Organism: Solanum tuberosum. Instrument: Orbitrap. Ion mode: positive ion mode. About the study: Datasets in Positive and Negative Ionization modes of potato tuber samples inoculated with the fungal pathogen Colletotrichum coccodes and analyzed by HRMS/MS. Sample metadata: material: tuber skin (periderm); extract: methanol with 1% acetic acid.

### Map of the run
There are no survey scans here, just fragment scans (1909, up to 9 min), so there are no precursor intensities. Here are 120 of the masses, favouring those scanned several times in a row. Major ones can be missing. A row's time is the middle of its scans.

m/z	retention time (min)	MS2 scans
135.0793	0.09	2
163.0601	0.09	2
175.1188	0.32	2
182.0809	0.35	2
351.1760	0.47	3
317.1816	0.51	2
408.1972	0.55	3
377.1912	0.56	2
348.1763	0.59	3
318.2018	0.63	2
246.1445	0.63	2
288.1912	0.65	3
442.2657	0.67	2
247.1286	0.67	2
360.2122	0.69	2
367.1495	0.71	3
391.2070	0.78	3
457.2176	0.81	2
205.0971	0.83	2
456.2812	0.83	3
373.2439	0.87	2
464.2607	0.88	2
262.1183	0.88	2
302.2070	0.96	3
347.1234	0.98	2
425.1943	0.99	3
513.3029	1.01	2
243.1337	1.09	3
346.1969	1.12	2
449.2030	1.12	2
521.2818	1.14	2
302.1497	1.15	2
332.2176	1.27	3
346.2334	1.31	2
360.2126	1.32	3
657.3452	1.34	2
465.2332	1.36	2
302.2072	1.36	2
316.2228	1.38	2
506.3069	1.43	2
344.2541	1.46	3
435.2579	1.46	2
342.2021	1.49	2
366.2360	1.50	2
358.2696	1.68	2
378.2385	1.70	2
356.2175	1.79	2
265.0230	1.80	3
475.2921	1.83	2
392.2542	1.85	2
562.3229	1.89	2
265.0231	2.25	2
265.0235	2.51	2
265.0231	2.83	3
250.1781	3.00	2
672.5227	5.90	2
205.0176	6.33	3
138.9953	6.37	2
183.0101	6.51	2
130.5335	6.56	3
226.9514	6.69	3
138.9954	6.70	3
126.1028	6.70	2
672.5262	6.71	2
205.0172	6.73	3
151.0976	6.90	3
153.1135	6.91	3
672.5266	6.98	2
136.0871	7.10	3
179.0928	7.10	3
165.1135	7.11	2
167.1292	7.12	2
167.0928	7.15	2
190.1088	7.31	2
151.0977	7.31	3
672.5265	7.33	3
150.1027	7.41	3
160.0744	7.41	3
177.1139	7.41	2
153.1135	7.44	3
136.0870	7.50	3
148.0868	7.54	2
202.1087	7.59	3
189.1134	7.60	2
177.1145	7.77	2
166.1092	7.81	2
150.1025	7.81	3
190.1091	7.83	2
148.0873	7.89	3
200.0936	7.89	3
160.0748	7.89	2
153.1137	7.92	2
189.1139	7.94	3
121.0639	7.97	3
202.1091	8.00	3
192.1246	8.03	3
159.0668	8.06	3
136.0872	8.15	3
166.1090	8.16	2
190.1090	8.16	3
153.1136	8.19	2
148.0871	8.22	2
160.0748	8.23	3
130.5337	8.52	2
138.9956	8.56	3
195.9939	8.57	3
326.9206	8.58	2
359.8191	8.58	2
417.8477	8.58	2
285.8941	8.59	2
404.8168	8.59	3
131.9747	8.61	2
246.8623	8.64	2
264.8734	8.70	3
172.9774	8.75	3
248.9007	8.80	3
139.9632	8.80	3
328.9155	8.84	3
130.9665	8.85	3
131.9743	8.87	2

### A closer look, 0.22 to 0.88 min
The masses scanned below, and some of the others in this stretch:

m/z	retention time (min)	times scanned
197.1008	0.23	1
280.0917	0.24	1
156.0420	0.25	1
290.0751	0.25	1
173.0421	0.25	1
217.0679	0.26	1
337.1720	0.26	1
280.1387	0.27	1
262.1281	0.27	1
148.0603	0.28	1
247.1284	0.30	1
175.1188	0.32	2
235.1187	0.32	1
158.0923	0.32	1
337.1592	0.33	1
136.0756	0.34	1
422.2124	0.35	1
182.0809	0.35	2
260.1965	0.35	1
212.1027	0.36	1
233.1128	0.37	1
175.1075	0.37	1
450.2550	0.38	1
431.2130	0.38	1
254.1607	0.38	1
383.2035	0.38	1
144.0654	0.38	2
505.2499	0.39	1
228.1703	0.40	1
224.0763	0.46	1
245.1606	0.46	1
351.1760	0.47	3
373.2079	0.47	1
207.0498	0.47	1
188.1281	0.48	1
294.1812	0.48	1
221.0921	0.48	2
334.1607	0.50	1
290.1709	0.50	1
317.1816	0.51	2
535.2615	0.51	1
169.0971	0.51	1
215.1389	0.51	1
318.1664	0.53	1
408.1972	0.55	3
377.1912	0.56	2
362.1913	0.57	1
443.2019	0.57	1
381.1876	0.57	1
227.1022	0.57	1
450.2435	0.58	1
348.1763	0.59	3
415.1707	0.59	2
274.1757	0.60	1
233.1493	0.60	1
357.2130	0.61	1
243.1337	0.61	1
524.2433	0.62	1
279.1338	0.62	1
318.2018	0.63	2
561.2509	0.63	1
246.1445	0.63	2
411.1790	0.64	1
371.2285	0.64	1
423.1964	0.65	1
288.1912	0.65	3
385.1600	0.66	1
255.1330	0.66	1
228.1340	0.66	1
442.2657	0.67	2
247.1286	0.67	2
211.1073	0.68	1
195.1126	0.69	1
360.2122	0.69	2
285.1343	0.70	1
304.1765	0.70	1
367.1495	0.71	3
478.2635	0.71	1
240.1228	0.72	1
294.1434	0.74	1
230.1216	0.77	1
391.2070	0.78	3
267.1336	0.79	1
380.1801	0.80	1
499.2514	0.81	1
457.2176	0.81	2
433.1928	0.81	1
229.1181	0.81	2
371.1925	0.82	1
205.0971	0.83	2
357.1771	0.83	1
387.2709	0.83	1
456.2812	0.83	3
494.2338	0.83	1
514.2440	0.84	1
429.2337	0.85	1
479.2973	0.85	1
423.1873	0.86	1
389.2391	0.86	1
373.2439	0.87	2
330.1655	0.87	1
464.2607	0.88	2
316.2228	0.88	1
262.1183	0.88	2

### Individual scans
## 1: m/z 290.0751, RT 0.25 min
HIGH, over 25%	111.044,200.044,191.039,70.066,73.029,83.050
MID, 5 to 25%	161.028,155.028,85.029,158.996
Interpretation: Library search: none. No formula scored well. By mass alone: 111.044 C6H7O2+, 83.050 C5H7O+, 73.029 C3H5O2+.

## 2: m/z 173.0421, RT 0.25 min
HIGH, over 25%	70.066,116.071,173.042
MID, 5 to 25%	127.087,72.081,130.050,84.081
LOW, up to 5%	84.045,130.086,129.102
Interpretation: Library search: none. No formula scored well.

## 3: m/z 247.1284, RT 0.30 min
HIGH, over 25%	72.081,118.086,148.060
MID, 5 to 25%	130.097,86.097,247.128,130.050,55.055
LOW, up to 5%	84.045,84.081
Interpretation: [M+H]+ of C10H18N2O5; probably Val-Glu, CC(C)C(N)C(=O)NC(CCC(=O)O)C(=O)O or a near isomer. (p = 0.72). Class: Carboxylic acids and derivatives.
Peak assignments:
- 247.128 C10H19N2O5+ (precursor)
- 148.060 C5H10NO4+ (C5H9NO lost)
- 130.050 C5H8NO3+ (C5H11NO2 lost)
- 118.086 C5H12NO2+ (C5H7NO3 lost)
- 86.097 C5H12N+ (C5H7NO5 lost)
- 84.081 C5H10N+ (C5H9NO5 lost)
- 84.045 C4H6NO+ (C6H13NO4 lost)
- 72.081 C4H10N+ (C6H9NO5 lost)
- 55.055 C4H7+ (C6H12N2O5 lost)

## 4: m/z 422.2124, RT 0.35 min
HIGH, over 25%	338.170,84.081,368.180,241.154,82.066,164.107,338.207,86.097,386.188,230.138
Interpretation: Tentative composition C17H32N3O9+. This ion alone may not settle the call. (p = 0.86).
Peak assignments:
- 368.180 C17H26N3O6+ (3 H2O lost)
- 338.170 C16H24N3O5+
- 241.154 C12H21N2O3+ (C5H11NO6 lost)
- 230.138 C11H20NO4+ (C6H12N2O5 lost)
- 164.107 C10H14NO+
- 86.097 C5H12N+
- 84.081 C5H10N+
- 82.066 C5H8N+

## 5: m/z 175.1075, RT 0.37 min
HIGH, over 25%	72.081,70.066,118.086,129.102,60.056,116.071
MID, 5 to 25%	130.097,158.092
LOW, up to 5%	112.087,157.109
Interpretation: Tentatively Gly-Val, CC(C)C(NC(=O)CN)C(=O)O or a related isomer (C7H14N2O3, [M+H]+). (p = 0.50). Class: Carboxylic acids and derivatives.
Peak assignments:
- 129.102 C6H13N2O+ (CH2O2 lost)
- 118.086 C5H12NO2+ (C2H3NO lost)
- 116.071 C5H10NO2+ (C2H5NO lost)
- 72.081 C4H10N+ (C3H5NO3 lost)
- 70.066 C4H8N+ (C3H7NO3 lost)

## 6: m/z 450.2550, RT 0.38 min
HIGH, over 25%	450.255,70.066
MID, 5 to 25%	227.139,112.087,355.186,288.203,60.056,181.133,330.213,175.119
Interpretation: C18H36N5O8+; most likely C18H35N5O8 as [M+H]+. No structure assigned. (p = 0.88).
Peak assignments:
- 450.255 C18H36N5O8+ (precursor)
- 355.186 C17H27N2O6+
- 330.213 C14H28N5O4+ (C4H8O4 lost)
- 288.203 C12H26N5O3+ (C6H10O5 lost)
- 227.139 C11H19N2O3+
- 181.133 C10H17N2O+
- 175.119 C6H15N4O2+
- 112.087 C5H10N3+
- 70.066 C4H8N+

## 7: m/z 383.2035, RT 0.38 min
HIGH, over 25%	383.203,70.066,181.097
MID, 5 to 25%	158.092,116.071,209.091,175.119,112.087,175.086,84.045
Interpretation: Tentatively PyroGlu-Pro-Arg, NC(N)=NCCCC(NC(=O)C1CCCN1C(=O)C1CCC(=O)N1)C(=O)O or a related isomer (C16H26N6O5, [M+H]+). (p = 0.54).
Peak assignments:
- 383.203 C16H27N6O5+ (precursor)
- 209.091 C10H13N2O3+ (C6H14N4O2 lost)
- 181.097 C9H13N2O2+
- 175.119 C6H15N4O2+
- 175.086 C10H11N2O+
- 158.092 C6H12N3O2+
- 116.071 C5H10NO2+
- 112.087 C5H10N3+
- 84.045 C4H6NO+
- 70.066 C4H8N+

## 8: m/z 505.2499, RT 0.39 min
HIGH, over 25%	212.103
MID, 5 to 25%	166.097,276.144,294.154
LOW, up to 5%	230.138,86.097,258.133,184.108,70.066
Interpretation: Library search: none. Tentative formulas, best first: C21H37N4O10+, score 0.17. By mass alone: 166.097 C8H12N3O+.

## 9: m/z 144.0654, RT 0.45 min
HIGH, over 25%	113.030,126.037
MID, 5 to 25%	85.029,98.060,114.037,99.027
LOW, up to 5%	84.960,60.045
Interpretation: Composition C6H10NO3+; not identified further. This scan alone may not settle the call.

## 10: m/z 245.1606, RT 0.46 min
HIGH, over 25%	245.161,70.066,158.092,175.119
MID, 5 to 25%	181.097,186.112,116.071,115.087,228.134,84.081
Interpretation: Tentatively C4:0 N-Acyl Arginine, CCCC(=O)NC(CCCNC(=N)N)C(=O)O or a related isomer (C10H20N4O3, [M+H]+). This structure is predicted, not taken from a compound database. (p = 0.76). Class: Carboxylic acids and derivatives.
Peak assignments:
- 245.161 C10H21N4O3+ (precursor)
- 228.134 C10H18N3O3+ (NH3 lost)
- 186.112 C9H16NO3+ (CH5N3 lost)
- 181.097 C9H13N2O2+
- 175.119 C6H15N4O2+ (C4H6O lost)
- 158.092 C6H12N3O2+ (C4H9NO lost)
- 116.071 C5H10NO2+ (C5H11N3O lost)
- 115.087 C5H11N2O+ (C5H10N2O2 lost)
- 84.081 C5H10N+ (C5H11N3O3 lost)
- 70.066 C4H8N+ (C6H13N3O3 lost)

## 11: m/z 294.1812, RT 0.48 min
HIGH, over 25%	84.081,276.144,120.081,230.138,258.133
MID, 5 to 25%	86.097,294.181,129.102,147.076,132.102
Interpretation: C15H24N3O3+; most likely C15H23N3O3 as [M+H]+. No structure assigned. (p = 0.88).
Peak assignments:
- 294.181 C15H24N3O3+ (precursor)
- 147.076 C5H11N2O3+ (C10H13N lost)
- 132.102 C6H14NO2+ (C9H10N2O lost)
- 129.102 C6H13N2O+ (C9H11NO2 lost)
- 120.081 C8H10N+ (C7H14N2O3 lost)
- 86.097 C5H12N+
- 84.081 C5H10N+
Possible structures for C15H23N3O3 [M+H]+ (probability):
- Lysylphenylalanine, NCCCCC(N)C(=O)NC(Cc1ccccc1)C(=O)O 47%
- phenylalanyllysine, NCCCCC(NC(=O)C(N)Cc1ccccc1)C(=O)O 6%
- not listed 47%

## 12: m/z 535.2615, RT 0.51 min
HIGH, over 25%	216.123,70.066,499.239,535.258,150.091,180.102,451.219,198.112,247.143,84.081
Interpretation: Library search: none. No formula scored well. By mass alone: 84.081 C5H10N+. Commonly read as 84.081 (lysine or pipecolate immonium), though other structures fit.

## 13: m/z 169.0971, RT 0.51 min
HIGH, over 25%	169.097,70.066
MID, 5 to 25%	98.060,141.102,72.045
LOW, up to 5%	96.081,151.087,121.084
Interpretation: [M+H]+ of C8H12N2O2, probably Cyclo(-Ala-Pro), CC1N=C(O)C2CCCN2C1=O. (p = 0.71). Class: Carboxylic acids and derivatives.
Peak assignments:
- 169.097 C8H13N2O2+ (precursor)
- 141.102 C7H13N2O+ (CO lost)
- 98.060 C5H8NO+ (C3H5NO lost)
- 96.081 C6H10N+ (C2H3NO2 lost)
- 72.045 C3H6NO+ (C5H7NO lost)
- 70.066 C4H8N+ pyrrolinium (proline/pyrrolidine immonium)
Possible structures for C8H12N2O2 [M+H]+ (probability):
- Cyclo(-Ala-Pro), CC1N=C(O)C2CCCN2C1=O 71%
- not listed 29%

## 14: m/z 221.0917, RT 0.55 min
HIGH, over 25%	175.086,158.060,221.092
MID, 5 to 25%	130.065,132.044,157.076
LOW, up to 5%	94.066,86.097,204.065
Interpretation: [M+H]+ of C11H12N2O3; best candidate, uncertain: Oxindolylalanine, NC(CC1C(=O)Nc2ccccc21)C(=O)O. (p = 0.64). Class: Indoles and derivatives.
Peak assignments:
- 221.092 C11H13N2O3+ (precursor)
- 175.086 C10H11N2O+ (CH2O2 lost)
- 158.060 C10H8NO+ (CH5NO2 lost)
- 157.076 C10H9N2+ (CH2O2 + H2O lost)
- 132.044 C8H6NO+ (C3H7NO2 lost)
- 130.065 C9H8N+ (C2H5NO3 lost)
Possible structures for C11H12N2O3 [M+H]+ (probability):
- Oxindolylalanine, NC(CC1C(=O)Nc2ccccc21)C(=O)O 64%
- O=C(O)C1CC2c3ccccc3NOC2N1 4%
- 2-(3-amino-2-oxo-3,4-dihydro-1H-quinolin-4-yl)acetic acid, NC1C(=O)Nc2ccccc2C1CC(=O)O 4%
- O=C(O)C1CC2(O)c3ccccc3NC2N1 3%
- not listed 25%

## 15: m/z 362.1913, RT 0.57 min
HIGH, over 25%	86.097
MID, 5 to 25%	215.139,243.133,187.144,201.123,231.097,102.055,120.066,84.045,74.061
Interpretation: C15H28N3O7+; most likely C15H27N3O7 as [M+H]+. No structure assigned. (p = 0.98). Class: Polypeptides.
Peak assignments:
- 243.133 C11H19N2O4+ (C4H9NO3 lost)
- 231.097 C9H15N2O5+ (C6H13NO2 lost)
- 215.139 C10H19N2O3+ (C5H9NO4 lost)
- 201.123 C9H17N2O3+ (C6H11NO4 lost)
- 187.144 C9H19N2O2+ (C6H9NO5 lost)
- 120.066 C4H10NO3+
- 102.055 C4H8NO2+
- 86.097 C5H12N+
- 84.045 C4H6NO+
- 74.061 C3H8NO+
Possible structures for C15H27N3O7 [M+H]+ (probability):
- Leu-Glu-Thr, CC(C)CC(N)C(=O)NC(CCC(=O)O)C(=O)NC(C(=O)O)C(C)O 9%
- Ile-Glu-Thr, CCC(C)C(N)C(=O)NC(CCC(=O)O)C(=O)NC(C(=O)O)C(C)O 5%
- Leu-Thr-Glu, CC(C)CC(N)C(=O)NC(C(=O)NC(CCC(=O)O)C(=O)O)C(C)O 4%
- not listed 82%

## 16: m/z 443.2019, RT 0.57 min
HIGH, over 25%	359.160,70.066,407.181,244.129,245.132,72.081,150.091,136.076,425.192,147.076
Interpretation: C20H31N2O9+; most likely C20H30N2O9 as [M+H]+. No structure assigned. (p = 0.77).
Peak assignments:
- 425.192 C20H29N2O8+ (H2O lost)
- 407.181 C20H27N2O7+ (2 H2O lost)
- 359.160 C19H23N2O5+
- 245.132 C19H17+
- 150.091 C9H12NO+
- 147.076 C5H11N2O3+
- 136.076 C8H10NO+
- 72.081 C4H10N+
- 70.066 C4H8N+
Possible structures for C20H30N2O9 [M+H]+ (probability):
- CC(C)C(NC(=O)C(Cc1ccc(O)cc1)NCC(=O)C(O)C(O)C(O)CO)C(=O)O (in silico) 6%
- CC(C)C(NCC1(O)OCC(O)C(O)C1O)C(=O)NC(Cc1ccc(O)cc1)C(=O)O 4%
- not listed 90%

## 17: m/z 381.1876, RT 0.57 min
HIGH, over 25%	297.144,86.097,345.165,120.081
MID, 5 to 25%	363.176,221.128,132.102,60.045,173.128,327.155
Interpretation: C15H29N2O9+; most likely C15H28N2O9 as [M+H]+. No structure assigned. (p = 0.88). Class: Carboxylic acids and derivatives.
Peak assignments:
- 363.176 C15H27N2O8+ (H2O lost)
- 345.165 C15H25N2O7+ (2 H2O lost)
- 327.155 C15H23N2O6+ (3 H2O lost)
- 297.144 C14H21N2O5+
- 221.128 C12H17N2O2+
- 173.128 C8H17N2O2+
- 132.102 C6H14NO2+
- 120.081 C8H10N+
- 86.097 C5H12N+
- 60.045 C2H6NO+

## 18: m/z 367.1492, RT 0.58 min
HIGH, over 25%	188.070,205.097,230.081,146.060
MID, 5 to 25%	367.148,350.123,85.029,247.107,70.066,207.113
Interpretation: C17H23N2O7+; most likely C17H22N2O7 as [M+H]+. No structure assigned. (p = 0.95).
Peak assignments:
- 367.148 C17H23N2O7+ (precursor)
- 350.123 C17H20NO7+ (NH3 lost)
- 247.107 C13H15N2O3+ (C4H8O4 lost)
- 230.081 C13H12NO3+ (C4H11NO4 lost)
- 207.113 C11H15N2O2+ (C6H8O5 lost)
- 205.097 C11H13N2O2+ (C6H10O5 lost)
- 188.070 C11H10NO2+ (C6H13NO5 lost)
- 146.060 C9H8NO+
- 85.029 C4H5O2+
- 70.066 C4H8N+
Possible structures for C17H22N2O7 [M+H]+ (probability):
- Tryptophan 2-C-mannoside, NC(Cc1c(C2OC(CO)C(O)C(O)C2O)[nH]c2ccccc12)C(=O)O 29%
- 1-beta-D-Glucopyranosyl-L-tryptophan, NC(Cc1cn(C2OC(CO)C(O)C(O)C2O)c2ccccc12)C(=O)O 9%
- NC(Cc1c[nH]c2ccccc12)C(=O)OC1C(O)OC(CO)C(O)C1O 4%
- not listed 58%

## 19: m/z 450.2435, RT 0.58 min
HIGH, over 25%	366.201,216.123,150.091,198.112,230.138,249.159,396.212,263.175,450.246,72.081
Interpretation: C19H36N3O9+; most likely C19H35N3O9 as [M+H]+. No structure assigned. This scan alone may not settle the call. (p = 0.72).
Peak assignments:
- 450.246 C19H36N3O9+ (precursor)
- 396.212 C19H30N3O6+ (3 H2O lost)
- 366.201 C18H28N3O5+
- 230.138 C11H20NO4+
- 216.123 C10H18NO4+
- 198.112 C10H16NO3+
- 150.091 C9H12NO+
- 72.081 C4H10N+

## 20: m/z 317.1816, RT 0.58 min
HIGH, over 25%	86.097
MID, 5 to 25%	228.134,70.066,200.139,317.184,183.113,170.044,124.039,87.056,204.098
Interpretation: Tentatively Leu-Asn-Ala, CC(C)CC(N)C(=O)NC(CC(N)=O)C(=O)NC(C)C(=O)O or a related isomer (C13H24N4O5, [M+H]+). (p = 0.50). Class: Polypeptides.
Peak assignments:
- 317.184 C13H25N4O5+ (precursor)
- 228.134 C10H18N3O3+ (C3H7NO2 lost)
- 204.098 C7H14N3O4+ (C6H11NO lost)
- 200.139 C9H18N3O2+ (C4H7NO3 lost)
- 183.113 C9H15N2O2+ (C4H10N2O3 lost)
- 170.044 C7H8NO4+ (C6H17N3O lost)
- 124.039 C6H6NO2+ (C7H19N3O3 lost)
- 87.056 C3H7N2O+
- 86.097 C5H12N+
- 70.066 C4H8N+
Possible structures for C13H24N4O5 [M+H]+ (probability):
- Leu-Asn-Ala, CC(C)CC(N)C(=O)NC(CC(N)=O)C(=O)NC(C)C(=O)O 30%
- Ile-Asn-Ala, CCC(C)C(N)C(=O)NC(CC(N)=O)C(=O)NC(C)C(=O)O 13%
- not listed 57%

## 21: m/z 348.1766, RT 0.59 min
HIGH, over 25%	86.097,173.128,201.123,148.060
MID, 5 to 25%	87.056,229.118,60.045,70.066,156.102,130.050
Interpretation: C14H26N3O7+; most likely C14H25N3O7 as [M+H]+. No structure assigned. (p = 0.99). Class: Polypeptides.
Peak assignments:
- 229.118 C10H17N2O4+ (C4H9NO3 lost)
- 201.123 C9H17N2O3+ (C5H9NO4 lost)
- 173.128 C8H17N2O2+ (C6H9NO5 lost)
- 156.102 C8H14NO2+ (C6H12N2O5 lost)
- 148.060 C5H10NO4+
- 130.050 C5H8NO3+
- 87.056 C3H7N2O+
- 86.097 C5H12N+
- 70.066 C4H8N+
- 60.045 C2H6NO+
Possible structures for C14H25N3O7 [M+H]+ (probability):
- Leu-Ser-Glu, CC(C)CC(N)C(=O)NC(CO)C(=O)NC(CCC(=O)O)C(=O)O 17%
- not listed 83%

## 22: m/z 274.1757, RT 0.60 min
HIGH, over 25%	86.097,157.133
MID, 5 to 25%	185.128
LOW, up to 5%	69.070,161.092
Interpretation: C12H24N3O4+; most likely C12H23N3O4 as [M+H]+. No structure assigned. (p = 1.00). Class: Polypeptides.
Peak assignments:
- 185.128 C9H17N2O2+ (C3H7NO2 lost)
- 157.133 C8H17N2O+ (C4H7NO3 lost)
- 86.097 C5H12N+ (C7H12N2O4 lost)
Possible structures for C12H23N3O4 [M+H]+ (probability):
- Ile-Ala-Ala, CCC(C)C(N)C(=O)NC(C)C(=O)NC(C)C(=O)O 13%
- Leu-Ala-Ala, CC(C)CC(N)C(=O)NC(C)C(=O)NC(C)C(=O)O 7%
- Ala-Ile-Ala, CCC(C)C(NC(=O)C(C)N)C(=O)NC(C)C(=O)O 5%
- Ala-Leu-Ala, CC(C)CC(NC(=O)C(C)N)C(=O)NC(C)C(=O)O 3%
- not listed 72%

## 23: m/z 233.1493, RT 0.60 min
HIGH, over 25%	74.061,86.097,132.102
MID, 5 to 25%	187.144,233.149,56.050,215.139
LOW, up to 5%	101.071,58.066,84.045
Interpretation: C10H21N2O4+; most likely C10H20N2O4 as [M+H]+. No structure assigned. (p = 0.99). Class: Carboxylic acids and derivatives.
Peak assignments:
- 233.149 C10H21N2O4+ (precursor)
- 215.139 C10H19N2O3+ (H2O lost)
- 187.144 C9H19N2O2+ (CH2O2 lost)
- 132.102 C6H14NO2+ (C4H7NO2 lost)
- 101.071 C4H9N2O+ (C6H12O3 lost)
- 86.097 C5H12N+ (C5H9NO4 lost)
- 74.061 C3H8NO+ (C7H13NO3 lost)
- 56.050 C3H6N+ (C7H15NO4 lost)

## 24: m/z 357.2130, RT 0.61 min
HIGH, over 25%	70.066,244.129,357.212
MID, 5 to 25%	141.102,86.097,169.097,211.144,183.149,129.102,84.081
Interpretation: C16H29N4O5+; most likely C16H28N4O5 as [M+H]+. No structure assigned. (p = 0.97).
Peak assignments:
- 357.212 C16H29N4O5+ (precursor)
- 244.129 C10H18N3O4+ (C6H11NO lost)
- 211.144 C11H19N2O2+ (C5H10N2O3 lost)
- 183.149 C10H19N2O+ (C6H10N2O4 lost)
- 169.097 C8H13N2O2+ (C8H16N2O3 lost)
- 141.102 C7H13N2O+
- 129.102 C6H13N2O+
- 86.097 C5H12N+
- 84.081 C5H10N+
- 70.066 C4H8N+
Possible structures for C16H28N4O5 [M+H]+ (probability):
- Leu-Pro-Gln, CC(C)CC(N)C(=O)N1CCCC1C(=O)NC(CCC(N)=O)C(=O)O 24%
- Ile-Pro-Gln, CCC(C)C(N)C(=O)N1CCCC1C(=O)NC(CCC(N)=O)C(=O)O 15%
- not listed 61%

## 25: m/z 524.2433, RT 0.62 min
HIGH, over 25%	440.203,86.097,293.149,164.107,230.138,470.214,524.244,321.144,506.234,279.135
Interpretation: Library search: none. No formula scored well. Mass differences fit H2O to 506.234, 3 H2O to 470.214. By mass alone: 164.107 C10H14NO+, 86.097 C5H12N+. Commonly read as 86.097 (leucine or isoleucine immonium), though other structures fit.

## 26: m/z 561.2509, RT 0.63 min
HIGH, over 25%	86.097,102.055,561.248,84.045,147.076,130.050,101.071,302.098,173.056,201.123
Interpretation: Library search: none. Tentative formulas, best first: C22H37N6O11+, score 0.13. By mass alone: 173.056 C6H9N2O4+, 147.076 C5H11N2O3+, 130.050 C5H8NO3+, 102.055 C4H8NO2+, 101.071 C4H9N2O+, 86.097 C5H12N+, 84.045 C4H6NO+. Commonly read as 86.097 (leucine or isoleucine immonium), 84.045 (glutamate or glutamine fragment), though other structures fit.

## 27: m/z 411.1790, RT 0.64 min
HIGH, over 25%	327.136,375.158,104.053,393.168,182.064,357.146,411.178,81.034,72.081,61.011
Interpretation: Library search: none. Tentative formulas, best first: C16H31N2O8S+, score 0.14. Mass differences fit H2O to 393.168, 2 H2O to 375.158. By mass alone: 81.034 C5H5O+.

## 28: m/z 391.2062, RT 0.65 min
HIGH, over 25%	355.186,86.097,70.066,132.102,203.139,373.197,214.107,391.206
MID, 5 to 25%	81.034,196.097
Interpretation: C17H31N2O8+; most likely C17H30N2O8 as [M+H]+. No structure assigned. (p = 0.79).
Peak assignments:
- 391.206 C17H31N2O8+ (precursor)
- 373.197 C17H29N2O7+ (H2O lost)
- 355.186 C17H27N2O6+ (2 H2O lost)
- 214.107 C10H16NO4+ (C7H15NO4 lost)
- 203.139 C9H19N2O3+ (C8H12O5 lost)
- 196.097 C10H14NO3+ (C7H17NO5 lost)
- 132.102 C6H14NO2+
- 86.097 C5H12N+
- 81.034 C5H5O+
- 70.066 C4H8N+

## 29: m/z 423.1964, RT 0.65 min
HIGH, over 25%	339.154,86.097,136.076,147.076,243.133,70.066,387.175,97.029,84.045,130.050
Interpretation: C17H31N2O10+; most likely C17H30N2O10 as [M+H]+. No structure assigned. This scan alone may not settle the call. (p = 0.74).
Peak assignments:
- 387.175 C17H27N2O8+ (2 H2O lost)
- 243.133 C11H19N2O4+ (C6H12O6 lost)
- 147.076 C5H11N2O3+
- 136.076 C8H10NO+
- 130.050 C5H8NO3+
- 97.029 C5H5O2+
- 86.097 C5H12N+
- 84.045 C4H6NO+
- 70.066 C4H8N+

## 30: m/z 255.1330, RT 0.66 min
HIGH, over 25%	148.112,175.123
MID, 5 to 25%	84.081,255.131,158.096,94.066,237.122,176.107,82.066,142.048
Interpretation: [M+H]+ of C12H18N2O4, probably pyrraline, NC(CCCCn1c(C=O)ccc1CO)C(=O)O. (p = 0.70). Class: Carboxylic acids and derivatives.
Peak assignments:
- 255.131 C12H19N2O4+ (precursor)
- 176.107 C11H14NO+ (CH5NO3 lost)
- 175.123 C11H15N2+ (CH4O4 lost)
- 158.096 C11H12N+
- 148.112 C10H14N+ (C2H5NO4 lost)
- 94.066 C6H8N+ (C6H11NO4 lost)
- 84.081 C5H10N+ (C7H9NO4 lost)
- 82.066 C5H8N+ (C7H11NO4 lost)
Possible structures for C12H18N2O4 [M+H]+ (probability):
- pyrraline, NC(CCCCn1c(C=O)ccc1CO)C(=O)O 70%
- NC(CCCCc1cc(CO)[nH]c1C=O)C(=O)O 4%
- not listed 26%

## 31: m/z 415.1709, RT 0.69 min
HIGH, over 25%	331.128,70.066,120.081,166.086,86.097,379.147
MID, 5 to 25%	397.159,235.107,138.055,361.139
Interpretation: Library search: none. No formula scored well. Mass differences fit 3 H2O to 361.139, C6H12O6 to 235.107. By mass alone: 138.055 C7H8NO2+, 120.081 C8H10N+, 86.097 C5H12N+. Commonly read as 120.081 (phenylalanine immonium), 86.097 (leucine or isoleucine immonium), though other structures fit.

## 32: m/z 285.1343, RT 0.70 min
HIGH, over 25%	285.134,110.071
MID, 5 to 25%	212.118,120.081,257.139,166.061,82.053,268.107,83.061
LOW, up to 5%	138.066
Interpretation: [M+H]+ of C15H16N4O2; probably CYCLO(-HIS-PHE), O=C1NC(Cc2cnc[nH]2)C(=O)NC1Cc1ccccc1 or a near isomer. (p = 0.71). Class: Carboxylic acids and derivatives.
Peak assignments:
- 285.134 C15H17N4O2+ (precursor)
- 268.107 C15H14N3O2+ (NH3 lost)
- 212.118 C13H14N3+ (C2H3NO2 lost)
- 166.061 C7H8N3O2+ (C8H9N lost)
- 120.081 C8H10N+ (C7H7N3O2 lost)
- 110.071 C5H8N3+ (C10H9NO2 lost)
- 83.061 C4H7N2+

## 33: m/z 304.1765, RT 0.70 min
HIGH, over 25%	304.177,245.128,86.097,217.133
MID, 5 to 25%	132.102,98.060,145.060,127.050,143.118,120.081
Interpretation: [M+H]+ of C15H21N5O2; probably N=C(N)NCCCC1NC(=O)C(Cc2ccccc2)NC1=O or a near isomer. (p = 0.71). Class: Carboxylic acids and derivatives.
Peak assignments:
- 304.177 C15H22N5O2+ (precursor)
- 245.128 C14H17N2O2+ (CH5N3 lost)
- 217.133 C13H17N2O+ (C2H5N3O lost)
- 143.118 C7H15N2O+ (C8H7N3O lost)
- 132.102 C6H14NO2+ (C9H8N4 lost)
- 127.050 C5H7N2O2+ (C10H15N3 lost)
- 120.081 C8H10N+ (C7H12N4O2 lost)
- 98.060 C5H8NO+
- 86.097 C5H12N+

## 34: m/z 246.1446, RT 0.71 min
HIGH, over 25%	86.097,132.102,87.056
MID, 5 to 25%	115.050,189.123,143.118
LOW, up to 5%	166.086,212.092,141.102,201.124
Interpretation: Tentatively Gly-Gly-Leu, CC(C)CC(NC(=O)CNC(=O)CN)C(=O)O or a related isomer (C10H19N3O4, [M+H]+). (p = 0.62). Class: Carboxylic acids and derivatives.
Peak assignments:
- 189.123 C8H17N2O3+ (C2H3NO lost)
- 143.118 C7H15N2O+ (C3H5NO3 lost)
- 132.102 C6H14NO2+ (C4H6N2O2 lost)
- 115.050 C4H7N2O2+ (C6H13NO2 lost)
- 87.056 C3H7N2O+ (C7H13NO3 lost)
- 86.097 C5H12N+ (C5H8N2O4 lost)

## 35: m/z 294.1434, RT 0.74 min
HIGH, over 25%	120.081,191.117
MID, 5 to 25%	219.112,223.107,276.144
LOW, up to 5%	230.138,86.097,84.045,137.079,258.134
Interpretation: [M+H]+ of C14H19N3O4; probably Phe-Ala-Gly, CC(NC(=O)C(N)Cc1ccccc1)C(=O)NCC(=O)O or a near isomer. (p = 0.75). Class: Polypeptides.
Peak assignments:
- 223.107 C11H15N2O3+ (C3H5NO lost)
- 219.112 C12H15N2O2+ (C2H5NO2 lost)
- 191.117 C11H15N2O+ (C3H5NO3 lost)
- 120.081 C8H10N+ (C6H10N2O4 lost)

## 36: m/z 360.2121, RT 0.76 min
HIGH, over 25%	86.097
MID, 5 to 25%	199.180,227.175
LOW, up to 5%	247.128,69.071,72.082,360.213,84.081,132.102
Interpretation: C16H30N3O6+; most likely C16H29N3O6 as [M+H]+. No structure assigned. (p = 1.00).
Peak assignments:
- 360.213 C16H30N3O6+ (precursor)
- 227.175 C12H23N2O2+ (C4H7NO4 lost)
- 199.180 C11H23N2O+ (C5H7NO5 lost)
- 86.097 C5H12N+
Possible structures for C16H29N3O6 [M+H]+ (probability):
- Ile-Ile-Asp, CCC(C)C(N)C(=O)NC(C(=O)NC(CC(=O)O)C(=O)O)C(C)CC 11%
- Ile-Leu-Asp, CCC(C)C(N)C(=O)NC(CC(C)C)C(=O)NC(CC(=O)O)C(=O)O 9%
- Leu-Ile-Asp, CCC(C)C(NC(=O)C(N)CC(C)C)C(=O)NC(CC(=O)O)C(=O)O 8%
- Leu-Leu-Asp, CC(C)CC(N)C(=O)NC(CC(C)C)C(=O)NC(CC(=O)O)C(=O)O 6%
- not listed 66%

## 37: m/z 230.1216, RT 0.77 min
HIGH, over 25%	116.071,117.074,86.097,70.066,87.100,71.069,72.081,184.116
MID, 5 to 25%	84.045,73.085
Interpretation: C10H17N2O4+; most likely C10H16N2O4 as [M+H]+. No structure assigned. (p = 0.90) Class: Carboxylic acids and derivatives. What was isolated is the M+1 isotope of that ion.

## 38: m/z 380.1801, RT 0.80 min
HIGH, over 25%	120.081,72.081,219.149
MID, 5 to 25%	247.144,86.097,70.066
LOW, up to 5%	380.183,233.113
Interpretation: Tentatively Val-Phe-Asp, CC(C)C(N)C(=O)NC(Cc1ccccc1)C(=O)NC(CC(=O)O)C(=O)O or a related isomer (C18H25N3O6, [M+H]+). (p = 0.63). Class: Polypeptides.
Peak assignments:
- 380.183 C18H26N3O6+ (precursor)
- 247.144 C14H19N2O2+ (C4H7NO4 lost)
- 219.149 C13H19N2O+ (C5H7NO5 lost)
- 120.081 C8H10N+
- 86.097 C5H12N+
- 72.081 C4H10N+
- 70.066 C4H8N+

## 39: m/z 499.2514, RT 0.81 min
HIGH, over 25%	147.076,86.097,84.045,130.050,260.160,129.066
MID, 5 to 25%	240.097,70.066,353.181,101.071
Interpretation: Tentative composition C21H35N6O8+. The call may need more than this one scan. (p = 0.65).
Peak assignments:
- 353.181 C16H25N4O5+ (C5H10N2O3 lost)
- 260.160 C11H22N3O4+
- 240.097 C10H14N3O4+
- 147.076 C5H11N2O3+
- 130.050 C5H8NO3+
- 129.066 C5H9N2O2+
- 101.071 C4H9N2O+
- 86.097 C5H12N+
- 84.045 C4H6NO+
- 70.066 C4H8N+

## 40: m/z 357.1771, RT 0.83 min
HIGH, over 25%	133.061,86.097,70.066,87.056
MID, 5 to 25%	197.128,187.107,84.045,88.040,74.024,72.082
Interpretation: C15H25N4O6+; most likely C15H24N4O6 as [M+H]+. No structure assigned. (p = 0.83).
Peak assignments:
- 197.128 C10H17N2O2+ (C5H8N2O4 lost)
- 187.107 C8H15N2O3+ (C7H10N2O3 lost)
- 133.061 C4H9N2O3+
- 88.040 C3H6NO2+
- 87.056 C3H7N2O+
- 86.097 C5H12N+
- 84.045 C4H6NO+
- 74.024 C2H4NO2+
- 72.082 C4H10N+
- 70.066 C4H8N+

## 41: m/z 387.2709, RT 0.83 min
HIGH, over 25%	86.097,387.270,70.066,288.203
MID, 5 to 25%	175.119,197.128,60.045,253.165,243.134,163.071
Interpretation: Tentatively Ile-Arg-Val, CCC(C)C(N)C(=O)NC(CCCN=C(N)N)C(=O)NC(C(=O)O)C(C)C or a related isomer (C17H34N6O4, [M+H]+). (p = 0.51). Class: Polypeptides.
Peak assignments:
- 387.270 C17H35N6O4+ (precursor)
- 288.203 C12H26N5O3+ (C5H9NO lost)
- 253.165 C12H21N4O2+ (C5H14N2O2 lost)
- 243.134 C11H19N2O4+ (C6H16N4 lost)
- 197.128 C10H17N2O2+ (C7H18N4O2 lost)
- 175.119 C6H15N4O2+
- 163.071 C5H11N2O4+
- 86.097 C5H12N+
- 70.066 C4H8N+
- 60.045 C2H6NO+
Possible structures for C17H34N6O4 [M+H]+ (probability):
- Ile-Arg-Val, CCC(C)C(N)C(=O)NC(CCCN=C(N)N)C(=O)NC(C(=O)O)C(C)C 17%
- not listed 83%

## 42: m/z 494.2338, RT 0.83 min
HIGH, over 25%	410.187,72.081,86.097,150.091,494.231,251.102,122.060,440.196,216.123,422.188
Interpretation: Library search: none. No formula scored well. By mass alone: 150.091 C9H12NO+, 122.060 C7H8NO+, 86.097 C5H12N+. Commonly read as 86.097 (leucine or isoleucine immonium), though other structures fit.

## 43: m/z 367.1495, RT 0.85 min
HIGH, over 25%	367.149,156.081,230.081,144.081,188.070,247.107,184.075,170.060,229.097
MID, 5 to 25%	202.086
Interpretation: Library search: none. Tentative formulas, best first: C17H23N2O7+, score 0.94. Top candidate: [M+H]+ of C17H22N2O7. If C17H23N2O7+: fragments: 247.107 C13H15N2O3+, 230.081 C13H12NO3+, 229.097 C13H13N2O2+, 202.086 C12H12NO2+, 188.070 C11H10NO2+, 184.075 C12H10NO+, 170.060 C11H8NO+, 156.081 C11H10N+, 144.081 C10H10N+.

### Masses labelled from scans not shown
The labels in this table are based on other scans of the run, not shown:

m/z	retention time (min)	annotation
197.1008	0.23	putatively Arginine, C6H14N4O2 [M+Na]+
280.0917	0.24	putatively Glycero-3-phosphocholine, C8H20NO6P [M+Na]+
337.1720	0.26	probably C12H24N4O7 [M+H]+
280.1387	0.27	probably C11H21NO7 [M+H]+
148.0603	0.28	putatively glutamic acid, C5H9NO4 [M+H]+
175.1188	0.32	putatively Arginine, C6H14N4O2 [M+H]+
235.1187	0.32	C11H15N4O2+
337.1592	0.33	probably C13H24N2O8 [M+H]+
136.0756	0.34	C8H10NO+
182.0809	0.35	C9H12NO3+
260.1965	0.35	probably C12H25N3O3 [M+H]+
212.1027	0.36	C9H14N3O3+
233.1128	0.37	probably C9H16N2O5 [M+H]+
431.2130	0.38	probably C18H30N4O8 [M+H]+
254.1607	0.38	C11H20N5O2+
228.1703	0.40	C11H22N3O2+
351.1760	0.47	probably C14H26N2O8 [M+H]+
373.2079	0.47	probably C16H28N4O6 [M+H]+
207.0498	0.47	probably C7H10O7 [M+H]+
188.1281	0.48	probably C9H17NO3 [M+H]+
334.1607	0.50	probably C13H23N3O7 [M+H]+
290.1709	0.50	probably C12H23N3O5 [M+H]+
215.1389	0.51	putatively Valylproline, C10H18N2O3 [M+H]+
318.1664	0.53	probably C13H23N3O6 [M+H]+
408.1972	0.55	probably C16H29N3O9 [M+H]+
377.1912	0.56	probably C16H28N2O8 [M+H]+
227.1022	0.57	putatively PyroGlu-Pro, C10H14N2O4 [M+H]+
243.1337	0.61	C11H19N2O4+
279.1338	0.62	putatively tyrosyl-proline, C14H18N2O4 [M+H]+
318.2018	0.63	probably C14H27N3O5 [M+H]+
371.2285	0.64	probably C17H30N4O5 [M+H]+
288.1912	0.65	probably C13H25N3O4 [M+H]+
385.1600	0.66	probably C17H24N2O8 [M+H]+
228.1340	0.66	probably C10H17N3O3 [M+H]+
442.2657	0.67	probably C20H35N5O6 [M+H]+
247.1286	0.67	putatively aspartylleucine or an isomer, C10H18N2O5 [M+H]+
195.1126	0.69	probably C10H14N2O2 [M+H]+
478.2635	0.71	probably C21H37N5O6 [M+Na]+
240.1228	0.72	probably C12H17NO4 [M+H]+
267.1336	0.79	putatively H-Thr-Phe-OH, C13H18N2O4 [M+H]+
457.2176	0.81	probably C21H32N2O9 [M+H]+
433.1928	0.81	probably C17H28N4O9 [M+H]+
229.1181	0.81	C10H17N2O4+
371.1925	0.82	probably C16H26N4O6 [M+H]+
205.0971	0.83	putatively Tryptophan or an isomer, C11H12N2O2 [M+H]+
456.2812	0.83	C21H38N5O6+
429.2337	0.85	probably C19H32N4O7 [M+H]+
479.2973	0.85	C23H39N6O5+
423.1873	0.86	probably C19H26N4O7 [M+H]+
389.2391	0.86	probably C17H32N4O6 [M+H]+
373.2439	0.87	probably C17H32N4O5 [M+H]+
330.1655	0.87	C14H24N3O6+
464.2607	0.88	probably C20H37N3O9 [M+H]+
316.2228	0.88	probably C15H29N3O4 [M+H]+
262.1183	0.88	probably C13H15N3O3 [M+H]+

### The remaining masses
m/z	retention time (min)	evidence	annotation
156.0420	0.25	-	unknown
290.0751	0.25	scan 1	unknown
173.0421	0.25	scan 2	unknown
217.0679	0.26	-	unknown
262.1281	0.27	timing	probably [M+H-H2O]+ of the molecule that gives 280.1387 (C11H21NO7)
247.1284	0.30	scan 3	likely Val-Glu or an isomer, C10H18N2O5 [M+H]+
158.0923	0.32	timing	probably [M+H-NH3]+ of the molecule that gives 175.1188 (putatively Arginine)
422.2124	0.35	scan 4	tentatively C17H32N3O9+
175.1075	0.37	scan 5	tentatively Gly-Val or an isomer, C7H14N2O3 [M+H]+
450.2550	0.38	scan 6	probably C18H35N5O8 [M+H]+
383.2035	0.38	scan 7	tentatively PyroGlu-Pro-Arg or an isomer, C16H26N6O5 [M+H]+
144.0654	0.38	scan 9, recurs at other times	probably C6H10NO3+ (perhaps background, or a peak's tail)
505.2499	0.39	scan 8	unknown
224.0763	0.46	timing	probably [M+NH4]+ of the molecule that gives 207.0498 (C7H10O7)
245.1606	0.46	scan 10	tentatively C4:0 N-Acyl Arginine or an isomer, C10H20N4O3 [M+H]+
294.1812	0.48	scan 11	probably C15H23N3O3 [M+H]+
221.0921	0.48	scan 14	tentatively Oxindolylalanine, C11H12N2O3 [M+H]+
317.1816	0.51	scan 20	tentatively Leu-Asn-Ala or an isomer, C13H24N4O5 [M+H]+
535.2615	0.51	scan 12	unknown
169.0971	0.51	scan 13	likely Cyclo(-Ala-Pro), C8H12N2O2 [M+H]+
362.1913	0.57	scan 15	probably C15H27N3O7 [M+H]+
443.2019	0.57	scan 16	probably C20H30N2O9 [M+H]+
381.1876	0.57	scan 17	probably C15H28N2O9 [M+H]+
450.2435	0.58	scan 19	probably C19H35N3O9 [M+H]+
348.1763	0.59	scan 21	probably C14H25N3O7 [M+H]+
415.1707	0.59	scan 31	unknown
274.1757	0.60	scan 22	probably C12H23N3O4 [M+H]+
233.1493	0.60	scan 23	probably C10H20N2O4 [M+H]+
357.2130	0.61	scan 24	probably C16H28N4O5 [M+H]+
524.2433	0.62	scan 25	unknown
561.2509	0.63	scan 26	unknown
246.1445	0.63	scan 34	tentatively Gly-Gly-Leu or an isomer, C10H19N3O4 [M+H]+
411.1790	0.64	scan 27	unknown
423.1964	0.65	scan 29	probably C17H30N2O10 [M+H]+
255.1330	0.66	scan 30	likely pyrraline, C12H18N2O4 [M+H]+
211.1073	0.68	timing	probably [M+H-2H2O]+ of the molecule that gives 247.1286 (putatively aspartylleucine or an isomer)
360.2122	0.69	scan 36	probably C16H29N3O6 [M+H]+
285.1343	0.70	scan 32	likely CYCLO(-HIS-PHE) or an isomer, C15H16N4O2 [M+H]+
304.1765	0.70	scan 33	likely N=C(N)NCCCC1NC(=O)C(Cc2ccccc2)NC1=O or an isomer, C15H21N5O2 [M+H]+
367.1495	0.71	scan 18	probably C17H22N2O7 [M+H]+
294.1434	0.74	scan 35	likely Phe-Ala-Gly or an isomer, C14H19N3O4 [M+H]+
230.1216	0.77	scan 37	perhaps an isotope peak of C10H17N2O4+
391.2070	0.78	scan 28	probably C17H30N2O8 [M+H]+
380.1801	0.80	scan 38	tentatively Val-Phe-Asp or an isomer, C18H25N3O6 [M+H]+
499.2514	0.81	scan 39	tentatively C21H35N6O8+
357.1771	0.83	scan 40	probably C15H24N4O6 [M+H]+
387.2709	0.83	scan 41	tentatively Ile-Arg-Val or an isomer, C17H34N6O4 [M+H]+
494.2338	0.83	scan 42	unknown
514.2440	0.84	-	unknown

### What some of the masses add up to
- At 0.27 min, 2 masses probably come from one molecule, C11H21NO7: 280.1387 [M+H]+ and 262.1281 [M+H-H2O]+.
- At 0.32 min, 2 masses probably come from one molecule, putatively Arginine (C6H14N4O2): 175.1188 [M+H]+ and 158.0923 [M+H-NH3]+.
- At 0.47 min, 2 masses probably come from one molecule, C7H10O7: 207.0498 [M+H]+ and 224.0763 [M+NH4]+.
- At 0.67 min, 2 masses probably come from one molecule, putatively aspartylleucine or an isomer (C10H18N2O5): 247.1286 [M+H]+ and 211.1073 [M+H-2H2O]+.